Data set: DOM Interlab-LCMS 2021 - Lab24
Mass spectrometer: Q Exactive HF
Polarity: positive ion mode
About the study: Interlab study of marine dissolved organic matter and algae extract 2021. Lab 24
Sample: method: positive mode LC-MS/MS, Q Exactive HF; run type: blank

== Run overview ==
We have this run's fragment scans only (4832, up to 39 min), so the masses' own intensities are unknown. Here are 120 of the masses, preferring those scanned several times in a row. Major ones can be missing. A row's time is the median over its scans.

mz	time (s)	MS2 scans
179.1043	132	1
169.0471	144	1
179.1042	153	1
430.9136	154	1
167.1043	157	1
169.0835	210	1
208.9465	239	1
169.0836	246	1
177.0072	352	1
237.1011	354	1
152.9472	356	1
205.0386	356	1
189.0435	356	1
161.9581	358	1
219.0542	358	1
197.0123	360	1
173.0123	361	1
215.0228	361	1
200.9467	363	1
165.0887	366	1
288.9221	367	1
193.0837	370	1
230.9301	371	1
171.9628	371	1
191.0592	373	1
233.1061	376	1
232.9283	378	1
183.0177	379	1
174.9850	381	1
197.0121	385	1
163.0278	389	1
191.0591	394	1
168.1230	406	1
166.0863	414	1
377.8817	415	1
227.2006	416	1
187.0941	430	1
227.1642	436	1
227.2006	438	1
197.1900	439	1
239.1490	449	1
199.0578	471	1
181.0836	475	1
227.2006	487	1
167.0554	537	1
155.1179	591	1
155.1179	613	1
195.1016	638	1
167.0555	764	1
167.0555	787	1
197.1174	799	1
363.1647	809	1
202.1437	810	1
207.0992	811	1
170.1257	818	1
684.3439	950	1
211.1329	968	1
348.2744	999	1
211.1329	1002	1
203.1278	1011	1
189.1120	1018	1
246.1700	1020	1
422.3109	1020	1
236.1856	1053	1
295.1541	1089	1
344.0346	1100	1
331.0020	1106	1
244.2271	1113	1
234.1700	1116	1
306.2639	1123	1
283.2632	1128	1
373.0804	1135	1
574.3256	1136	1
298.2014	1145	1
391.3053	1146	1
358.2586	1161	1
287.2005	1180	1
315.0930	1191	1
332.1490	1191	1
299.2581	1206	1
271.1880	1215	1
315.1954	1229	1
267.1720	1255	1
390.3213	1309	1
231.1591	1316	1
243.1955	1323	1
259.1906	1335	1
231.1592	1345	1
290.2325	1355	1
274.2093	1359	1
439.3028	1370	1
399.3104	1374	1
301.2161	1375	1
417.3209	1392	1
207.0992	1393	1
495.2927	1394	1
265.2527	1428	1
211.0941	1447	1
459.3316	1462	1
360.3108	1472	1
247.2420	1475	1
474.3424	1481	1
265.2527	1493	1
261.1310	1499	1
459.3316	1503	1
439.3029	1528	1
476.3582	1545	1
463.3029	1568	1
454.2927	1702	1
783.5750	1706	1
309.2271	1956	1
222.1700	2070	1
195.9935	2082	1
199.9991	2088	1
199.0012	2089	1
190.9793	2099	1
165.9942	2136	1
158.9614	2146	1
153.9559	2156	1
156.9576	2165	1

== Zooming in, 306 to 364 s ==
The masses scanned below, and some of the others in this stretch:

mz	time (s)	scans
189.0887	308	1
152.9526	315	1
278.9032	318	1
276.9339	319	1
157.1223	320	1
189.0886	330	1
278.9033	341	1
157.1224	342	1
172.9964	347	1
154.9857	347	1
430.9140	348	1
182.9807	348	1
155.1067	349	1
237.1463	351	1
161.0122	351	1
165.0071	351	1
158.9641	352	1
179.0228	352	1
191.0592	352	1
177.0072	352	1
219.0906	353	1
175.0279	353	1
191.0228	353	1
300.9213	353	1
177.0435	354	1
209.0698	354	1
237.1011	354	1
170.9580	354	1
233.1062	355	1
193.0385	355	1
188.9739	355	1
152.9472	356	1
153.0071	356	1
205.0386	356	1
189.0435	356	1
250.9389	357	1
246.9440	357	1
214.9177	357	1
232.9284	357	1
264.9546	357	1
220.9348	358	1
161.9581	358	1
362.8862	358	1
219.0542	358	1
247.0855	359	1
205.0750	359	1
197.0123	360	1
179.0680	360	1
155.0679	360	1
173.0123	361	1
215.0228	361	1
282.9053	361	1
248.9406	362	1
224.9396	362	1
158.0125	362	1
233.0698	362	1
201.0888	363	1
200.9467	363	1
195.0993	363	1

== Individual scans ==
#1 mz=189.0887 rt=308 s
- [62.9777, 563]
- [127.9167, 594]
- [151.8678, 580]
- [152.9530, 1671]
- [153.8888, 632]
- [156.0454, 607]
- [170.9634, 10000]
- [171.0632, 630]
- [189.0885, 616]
Best ion formula, uncertain: C10H14NaO2+. This ion alone may not settle the call.

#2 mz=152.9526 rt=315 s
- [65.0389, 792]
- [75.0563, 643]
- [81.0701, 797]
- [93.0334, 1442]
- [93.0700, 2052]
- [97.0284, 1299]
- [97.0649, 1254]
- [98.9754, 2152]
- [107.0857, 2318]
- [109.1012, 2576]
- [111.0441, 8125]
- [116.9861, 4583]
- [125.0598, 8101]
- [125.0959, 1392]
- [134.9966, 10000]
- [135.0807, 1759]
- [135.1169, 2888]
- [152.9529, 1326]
No confident formula. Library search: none.

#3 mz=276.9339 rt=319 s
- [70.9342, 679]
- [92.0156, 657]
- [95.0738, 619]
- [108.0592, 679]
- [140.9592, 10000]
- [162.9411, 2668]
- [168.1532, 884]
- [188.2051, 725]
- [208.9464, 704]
Likely inorganic or metal-containing ion.

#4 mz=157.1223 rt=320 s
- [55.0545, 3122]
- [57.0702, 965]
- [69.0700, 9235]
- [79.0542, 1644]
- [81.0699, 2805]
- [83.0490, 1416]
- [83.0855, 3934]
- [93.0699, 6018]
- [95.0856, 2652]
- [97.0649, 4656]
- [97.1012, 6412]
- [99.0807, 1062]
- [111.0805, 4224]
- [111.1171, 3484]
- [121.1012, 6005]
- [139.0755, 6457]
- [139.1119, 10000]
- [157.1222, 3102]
Likely formula C9H16O2 ([M+H]+, ion C9H17O2+).
Fragment ions: 157.1222 precursor; 139.1119 C9H15O+ (H2O lost); 121.1012 C9H13+ (2 H2O lost); 111.1171 C8H15+ (CH2O2 lost); 111.0805 C7H11O+ (C2H6O lost); 99.0807 C6H11O+ (C3H6O lost); 97.1012 C7H13+ (C2H4O2 lost); 97.0649 C6H9O+ (C3H8O lost); 95.0856 C7H11+ (C2H6O2 lost); 93.0699 C7H9+; 83.0855 C6H11+ (C3H6O2 lost); 83.0490 C5H7O+ (C4H10O lost); 81.0699 C6H9+ (C3H8O2 lost); 79.0542 C6H7+; 69.0700 C5H9+ (C4H8O2 lost); 57.0702 C4H9+; 55.0545 C4H7+
Possible structures for C9H16O2 [M+H]+ (probability): Hept-trans-2-en-1-yl acetate, CCCCC=CCOC(C)=O, p=3%; hex-2-en-1-yl propanoate, CCCC=CCOC(=O)CC, p=3%; Delta-nonalactone, CCCCC1CCCC(=O)O1, p=3%; Allyl hexanoate, C=CCOC(=O)CCCCC, p=3%; none of these, p=88%

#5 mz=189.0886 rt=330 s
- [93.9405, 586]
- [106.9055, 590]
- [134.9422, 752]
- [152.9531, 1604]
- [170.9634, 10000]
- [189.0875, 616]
Best ion formula, uncertain: C10H14NaO2+. This ion alone may not settle the call.

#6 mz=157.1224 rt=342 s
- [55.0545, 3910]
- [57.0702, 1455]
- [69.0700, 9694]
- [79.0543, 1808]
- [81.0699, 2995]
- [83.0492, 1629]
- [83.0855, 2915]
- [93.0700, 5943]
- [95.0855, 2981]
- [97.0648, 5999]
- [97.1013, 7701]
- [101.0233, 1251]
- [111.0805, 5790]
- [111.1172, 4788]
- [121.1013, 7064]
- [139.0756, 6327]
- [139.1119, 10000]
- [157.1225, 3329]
Likely formula C9H16O2 ([M+H]+, ion C9H17O2+).
Fragment ions: 157.1225 precursor; 139.1119 C9H15O+ (H2O lost); 121.1013 C9H13+ (2 H2O lost); 111.1172 C8H15+ (CH2O2 lost); 111.0805 C7H11O+ (C2H6O lost); 97.1013 C7H13+ (C2H4O2 lost); 97.0648 C6H9O+ (C3H8O lost); 95.0855 C7H11+ (C2H6O2 lost); 93.0700 C7H9+; 83.0855 C6H11+ (C3H6O2 lost); 83.0492 C5H7O+ (C4H10O lost); 81.0699 C6H9+ (C3H8O2 lost); 79.0543 C6H7+; 69.0700 C5H9+ (C4H8O2 lost); 57.0702 C4H9+; 55.0545 C4H7+
Possible structures for C9H16O2 [M+H]+ (probability): Hept-trans-2-en-1-yl acetate, CCCCC=CCOC(C)=O, p=3%; hex-2-en-1-yl propanoate, CCCC=CCOC(=O)CC, p=3%; Delta-nonalactone, CCCCC1CCCC(=O)O1, p=3%; Allyl hexanoate, C=CCOC(=O)CCCCC, p=3%; none of these, p=88%

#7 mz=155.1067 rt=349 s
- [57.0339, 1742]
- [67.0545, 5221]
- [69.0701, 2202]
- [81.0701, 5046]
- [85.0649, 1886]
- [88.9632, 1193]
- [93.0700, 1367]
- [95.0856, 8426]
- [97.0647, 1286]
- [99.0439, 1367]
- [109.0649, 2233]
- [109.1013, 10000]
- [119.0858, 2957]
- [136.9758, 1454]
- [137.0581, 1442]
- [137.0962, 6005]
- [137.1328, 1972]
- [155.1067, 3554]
Likely formula C9H14O2 ([M+H]+, ion C9H15O2+).
Fragment ions: 155.1067 precursor; 137.0962 C9H13O+ (H2O lost); 119.0858 C9H11+ (2 H2O lost); 109.1013 C8H13+ (CH2O2 lost); 109.0649 C7H9O+ (C2H6O lost); 99.0439 C5H7O2+ (C4H8 lost); 97.0647 C6H9O+ (C3H6O lost); 95.0856 C7H11+ (C2H4O2 lost); 93.0700 C7H9+ (C2H6O2 lost); 85.0649 C5H9O+ (C4H6O lost); 81.0701 C6H9+ (C3H6O2 lost); 69.0701 C5H9+ (C4H6O2 lost); 67.0545 C5H7+ (C4H8O2 lost); 57.0339 C3H5O+ (C6H10O lost)
Possible structures for C9H14O2 [M+H]+ (probability): 5-pent-1-enyloxolan-2-one, CCCC=CC1CCC(=O)O1, p=18%; none of these, p=82%

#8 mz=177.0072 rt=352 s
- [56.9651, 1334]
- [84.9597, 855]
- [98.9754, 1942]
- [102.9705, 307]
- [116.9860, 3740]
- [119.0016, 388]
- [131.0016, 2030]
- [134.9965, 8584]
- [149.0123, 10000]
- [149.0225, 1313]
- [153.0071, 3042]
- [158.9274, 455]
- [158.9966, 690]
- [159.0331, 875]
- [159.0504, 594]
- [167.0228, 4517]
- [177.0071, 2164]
Likely calcium adduct ion: CaC4H9O5+.

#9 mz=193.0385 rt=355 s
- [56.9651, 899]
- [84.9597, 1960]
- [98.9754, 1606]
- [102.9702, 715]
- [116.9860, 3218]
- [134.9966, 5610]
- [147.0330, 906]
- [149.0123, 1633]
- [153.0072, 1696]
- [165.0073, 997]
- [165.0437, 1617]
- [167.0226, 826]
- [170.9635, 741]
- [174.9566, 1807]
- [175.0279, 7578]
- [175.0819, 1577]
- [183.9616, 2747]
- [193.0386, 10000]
Likely calcium adduct ion: CaC5H13O5+.

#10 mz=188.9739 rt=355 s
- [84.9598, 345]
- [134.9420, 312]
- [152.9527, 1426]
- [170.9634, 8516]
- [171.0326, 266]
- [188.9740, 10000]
Likely inorganic or metal-containing ion.

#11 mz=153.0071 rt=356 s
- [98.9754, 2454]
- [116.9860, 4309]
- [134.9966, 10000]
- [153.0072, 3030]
Likely calcium adduct ion: CaC2H9O5+.

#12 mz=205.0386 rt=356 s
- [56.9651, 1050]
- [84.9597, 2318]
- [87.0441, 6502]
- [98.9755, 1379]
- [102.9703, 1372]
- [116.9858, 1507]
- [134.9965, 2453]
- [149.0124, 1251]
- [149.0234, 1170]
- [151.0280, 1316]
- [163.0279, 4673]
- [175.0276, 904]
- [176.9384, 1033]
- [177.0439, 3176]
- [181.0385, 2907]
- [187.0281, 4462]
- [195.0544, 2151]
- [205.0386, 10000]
Likely calcium adduct ion: CaC6H13O5+.

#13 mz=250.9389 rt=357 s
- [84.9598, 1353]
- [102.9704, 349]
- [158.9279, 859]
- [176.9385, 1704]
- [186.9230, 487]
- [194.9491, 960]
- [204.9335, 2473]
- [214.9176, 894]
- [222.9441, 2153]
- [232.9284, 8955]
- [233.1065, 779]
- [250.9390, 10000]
Likely inorganic or metal-containing ion.

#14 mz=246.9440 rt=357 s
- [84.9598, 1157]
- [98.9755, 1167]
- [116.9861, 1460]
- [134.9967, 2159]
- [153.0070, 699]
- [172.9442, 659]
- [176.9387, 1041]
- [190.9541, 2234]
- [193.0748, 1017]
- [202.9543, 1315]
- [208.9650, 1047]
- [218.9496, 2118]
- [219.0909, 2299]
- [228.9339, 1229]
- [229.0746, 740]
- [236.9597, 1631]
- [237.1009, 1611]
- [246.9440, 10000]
Neutral losses: H2O to 228.9339, CO to 218.9496, CO2 to 202.9543, C2H2O3 to 172.9442. No confident formula. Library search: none.

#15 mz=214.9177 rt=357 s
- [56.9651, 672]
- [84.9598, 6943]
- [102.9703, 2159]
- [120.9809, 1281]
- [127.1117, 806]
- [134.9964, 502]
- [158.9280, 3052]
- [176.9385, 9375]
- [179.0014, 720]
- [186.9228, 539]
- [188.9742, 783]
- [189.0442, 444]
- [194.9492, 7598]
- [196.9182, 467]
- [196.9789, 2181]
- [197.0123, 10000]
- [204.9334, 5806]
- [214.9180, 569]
Likely inorganic or metal-containing ion.

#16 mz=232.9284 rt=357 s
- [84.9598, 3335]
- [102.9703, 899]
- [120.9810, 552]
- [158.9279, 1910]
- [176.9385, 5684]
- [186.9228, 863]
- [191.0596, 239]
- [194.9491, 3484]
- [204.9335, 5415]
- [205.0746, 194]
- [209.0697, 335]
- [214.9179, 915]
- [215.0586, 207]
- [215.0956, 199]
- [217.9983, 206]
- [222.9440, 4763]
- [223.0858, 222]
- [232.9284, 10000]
Likely inorganic or metal-containing ion.

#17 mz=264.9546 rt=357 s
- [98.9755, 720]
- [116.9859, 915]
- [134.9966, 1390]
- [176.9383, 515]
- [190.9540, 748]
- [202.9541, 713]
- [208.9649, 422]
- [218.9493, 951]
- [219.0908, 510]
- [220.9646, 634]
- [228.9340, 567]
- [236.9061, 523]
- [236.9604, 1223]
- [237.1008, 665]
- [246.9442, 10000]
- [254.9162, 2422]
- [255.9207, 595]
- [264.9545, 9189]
Likely inorganic or metal-containing ion.

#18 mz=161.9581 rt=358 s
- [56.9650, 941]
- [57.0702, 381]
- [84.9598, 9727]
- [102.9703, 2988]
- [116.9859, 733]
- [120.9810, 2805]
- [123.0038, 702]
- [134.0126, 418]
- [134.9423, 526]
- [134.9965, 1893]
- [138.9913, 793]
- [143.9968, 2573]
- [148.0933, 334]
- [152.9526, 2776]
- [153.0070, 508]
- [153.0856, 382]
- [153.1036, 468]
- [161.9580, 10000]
Likely inorganic or metal-containing ion.

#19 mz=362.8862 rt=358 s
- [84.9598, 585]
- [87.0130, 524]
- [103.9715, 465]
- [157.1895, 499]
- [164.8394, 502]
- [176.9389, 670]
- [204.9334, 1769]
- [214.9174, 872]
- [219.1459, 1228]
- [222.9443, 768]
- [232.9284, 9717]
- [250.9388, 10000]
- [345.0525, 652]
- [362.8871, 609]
Likely inorganic or metal-containing ion.

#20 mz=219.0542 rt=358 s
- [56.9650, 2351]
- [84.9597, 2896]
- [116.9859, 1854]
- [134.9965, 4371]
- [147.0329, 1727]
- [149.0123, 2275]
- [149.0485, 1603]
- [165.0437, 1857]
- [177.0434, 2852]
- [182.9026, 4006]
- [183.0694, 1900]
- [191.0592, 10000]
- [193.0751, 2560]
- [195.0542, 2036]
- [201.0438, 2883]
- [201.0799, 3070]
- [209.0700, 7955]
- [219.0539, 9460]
Neutral losses: H2O to 201.0438, CO to 191.0592, C2H2O to 177.0434. No confident formula. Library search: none.

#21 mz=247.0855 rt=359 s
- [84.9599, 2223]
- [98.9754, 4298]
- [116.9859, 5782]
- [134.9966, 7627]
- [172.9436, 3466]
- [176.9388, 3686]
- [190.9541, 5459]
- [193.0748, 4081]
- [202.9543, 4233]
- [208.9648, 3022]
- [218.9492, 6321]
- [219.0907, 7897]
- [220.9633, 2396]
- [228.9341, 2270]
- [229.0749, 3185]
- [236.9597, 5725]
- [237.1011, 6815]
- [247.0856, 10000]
Neutral losses: H2O to 229.0749, CO to 219.0907. No confident formula. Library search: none.

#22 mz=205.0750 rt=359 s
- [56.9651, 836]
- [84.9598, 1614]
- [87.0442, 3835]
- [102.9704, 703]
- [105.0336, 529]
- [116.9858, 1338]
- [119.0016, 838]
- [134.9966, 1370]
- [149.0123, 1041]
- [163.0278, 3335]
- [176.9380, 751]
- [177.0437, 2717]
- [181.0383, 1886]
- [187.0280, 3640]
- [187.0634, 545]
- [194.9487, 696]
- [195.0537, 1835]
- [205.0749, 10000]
Likely metal adduct ion.

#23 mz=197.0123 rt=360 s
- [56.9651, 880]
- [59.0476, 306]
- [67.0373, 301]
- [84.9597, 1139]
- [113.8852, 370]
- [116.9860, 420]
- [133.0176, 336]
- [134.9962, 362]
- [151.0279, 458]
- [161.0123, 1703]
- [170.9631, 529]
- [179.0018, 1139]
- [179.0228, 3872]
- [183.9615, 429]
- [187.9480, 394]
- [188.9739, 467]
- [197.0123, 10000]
Likely calcium adduct ion: CaC4H12NO3Cl+.

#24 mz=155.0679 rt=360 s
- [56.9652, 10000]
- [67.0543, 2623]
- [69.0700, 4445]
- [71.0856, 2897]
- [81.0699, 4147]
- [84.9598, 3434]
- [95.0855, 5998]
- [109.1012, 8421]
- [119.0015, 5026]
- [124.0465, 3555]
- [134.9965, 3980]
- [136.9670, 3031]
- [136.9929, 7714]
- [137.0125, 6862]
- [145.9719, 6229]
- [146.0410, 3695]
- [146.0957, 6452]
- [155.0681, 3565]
Best ion formula, uncertain: C6H12NaO3+. A better scan would help confirm this. Much of the strong signal is not assigned to this ion.

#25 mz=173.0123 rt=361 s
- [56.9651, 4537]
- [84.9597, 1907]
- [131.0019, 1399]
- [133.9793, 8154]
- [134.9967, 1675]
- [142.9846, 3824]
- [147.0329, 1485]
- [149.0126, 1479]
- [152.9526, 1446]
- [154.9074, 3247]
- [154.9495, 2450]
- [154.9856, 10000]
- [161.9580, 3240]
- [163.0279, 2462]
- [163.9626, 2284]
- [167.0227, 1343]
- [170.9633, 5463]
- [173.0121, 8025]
Likely inorganic or metal-containing ion.

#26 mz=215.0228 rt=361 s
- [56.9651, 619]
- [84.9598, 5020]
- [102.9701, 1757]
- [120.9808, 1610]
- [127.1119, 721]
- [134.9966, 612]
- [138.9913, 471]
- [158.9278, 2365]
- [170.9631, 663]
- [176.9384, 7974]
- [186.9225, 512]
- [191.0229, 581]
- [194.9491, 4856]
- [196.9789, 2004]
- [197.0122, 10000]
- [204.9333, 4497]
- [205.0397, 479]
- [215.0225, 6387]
Likely inorganic or metal-containing ion.

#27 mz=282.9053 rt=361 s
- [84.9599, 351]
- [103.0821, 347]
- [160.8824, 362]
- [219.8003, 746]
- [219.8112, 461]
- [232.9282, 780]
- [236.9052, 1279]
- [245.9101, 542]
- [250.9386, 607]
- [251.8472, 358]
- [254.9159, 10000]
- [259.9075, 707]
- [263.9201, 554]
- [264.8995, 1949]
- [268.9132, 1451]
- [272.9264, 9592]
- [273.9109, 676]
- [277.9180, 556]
Likely inorganic or metal-containing ion.

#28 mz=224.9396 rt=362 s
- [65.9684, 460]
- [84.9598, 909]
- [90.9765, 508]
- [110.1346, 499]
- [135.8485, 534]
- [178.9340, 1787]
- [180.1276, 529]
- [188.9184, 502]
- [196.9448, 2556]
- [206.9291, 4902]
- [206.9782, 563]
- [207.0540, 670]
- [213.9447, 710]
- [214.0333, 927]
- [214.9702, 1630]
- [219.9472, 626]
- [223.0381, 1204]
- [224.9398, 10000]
Likely inorganic or metal-containing ion.

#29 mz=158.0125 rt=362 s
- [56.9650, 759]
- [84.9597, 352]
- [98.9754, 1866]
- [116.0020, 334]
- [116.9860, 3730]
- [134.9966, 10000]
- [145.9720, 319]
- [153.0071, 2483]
Likely calcium adduct ion: CaC4H8NO3+.

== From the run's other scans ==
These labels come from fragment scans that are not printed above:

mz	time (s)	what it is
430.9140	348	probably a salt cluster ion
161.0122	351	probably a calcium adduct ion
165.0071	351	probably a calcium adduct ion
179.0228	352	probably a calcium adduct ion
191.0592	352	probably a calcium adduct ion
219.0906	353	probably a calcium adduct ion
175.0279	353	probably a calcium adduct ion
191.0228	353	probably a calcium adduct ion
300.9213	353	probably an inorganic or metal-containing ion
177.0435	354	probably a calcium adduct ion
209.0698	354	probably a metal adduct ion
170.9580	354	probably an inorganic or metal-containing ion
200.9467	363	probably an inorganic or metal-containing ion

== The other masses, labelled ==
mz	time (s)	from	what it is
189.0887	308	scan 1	tentatively C10H14NaO2+
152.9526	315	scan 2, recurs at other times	unlabelled (perhaps background, or a peak's tail)
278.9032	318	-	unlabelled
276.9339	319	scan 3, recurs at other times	probably an inorganic or metal-containing ion (perhaps background, or a peak's tail)
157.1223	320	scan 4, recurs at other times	probably C9H16O2 [M+H]+ (perhaps background, or a peak's tail)
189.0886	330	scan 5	tentatively C10H14NaO2+
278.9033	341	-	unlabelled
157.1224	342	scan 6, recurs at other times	probably C9H16O2 [M+H]+ (perhaps background, or a peak's tail)
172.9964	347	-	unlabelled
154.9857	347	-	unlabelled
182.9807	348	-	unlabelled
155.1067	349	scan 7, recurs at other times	probably C9H14O2 [M+H]+ (perhaps background, or a peak's tail)
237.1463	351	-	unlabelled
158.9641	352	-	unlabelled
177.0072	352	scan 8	probably a calcium adduct ion
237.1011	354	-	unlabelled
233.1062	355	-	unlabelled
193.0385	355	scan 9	probably a calcium adduct ion
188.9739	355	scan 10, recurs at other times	probably an inorganic or metal-containing ion (perhaps background, or a peak's tail)
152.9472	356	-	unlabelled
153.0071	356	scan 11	probably a calcium adduct ion
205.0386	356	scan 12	probably a calcium adduct ion
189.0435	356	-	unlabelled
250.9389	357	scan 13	probably an inorganic or metal-containing ion
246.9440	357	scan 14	unlabelled
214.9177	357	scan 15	probably an inorganic or metal-containing ion
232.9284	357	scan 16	probably an inorganic or metal-containing ion
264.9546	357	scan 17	probably an inorganic or metal-containing ion
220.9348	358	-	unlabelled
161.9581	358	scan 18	probably an inorganic or metal-containing ion
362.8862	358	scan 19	probably an inorganic or metal-containing ion
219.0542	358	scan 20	unlabelled
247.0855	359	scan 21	unlabelled
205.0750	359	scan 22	probably a metal adduct ion
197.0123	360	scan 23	probably a calcium adduct ion
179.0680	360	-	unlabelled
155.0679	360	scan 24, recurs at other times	tentatively C6H12NaO3+ (the spectrum may be mixed) (perhaps background, or a peak's tail)
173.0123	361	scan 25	probably an inorganic or metal-containing ion
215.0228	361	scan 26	probably an inorganic or metal-containing ion
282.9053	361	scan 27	probably an inorganic or metal-containing ion
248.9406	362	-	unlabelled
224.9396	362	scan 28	probably an inorganic or metal-containing ion
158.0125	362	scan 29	probably a calcium adduct ion
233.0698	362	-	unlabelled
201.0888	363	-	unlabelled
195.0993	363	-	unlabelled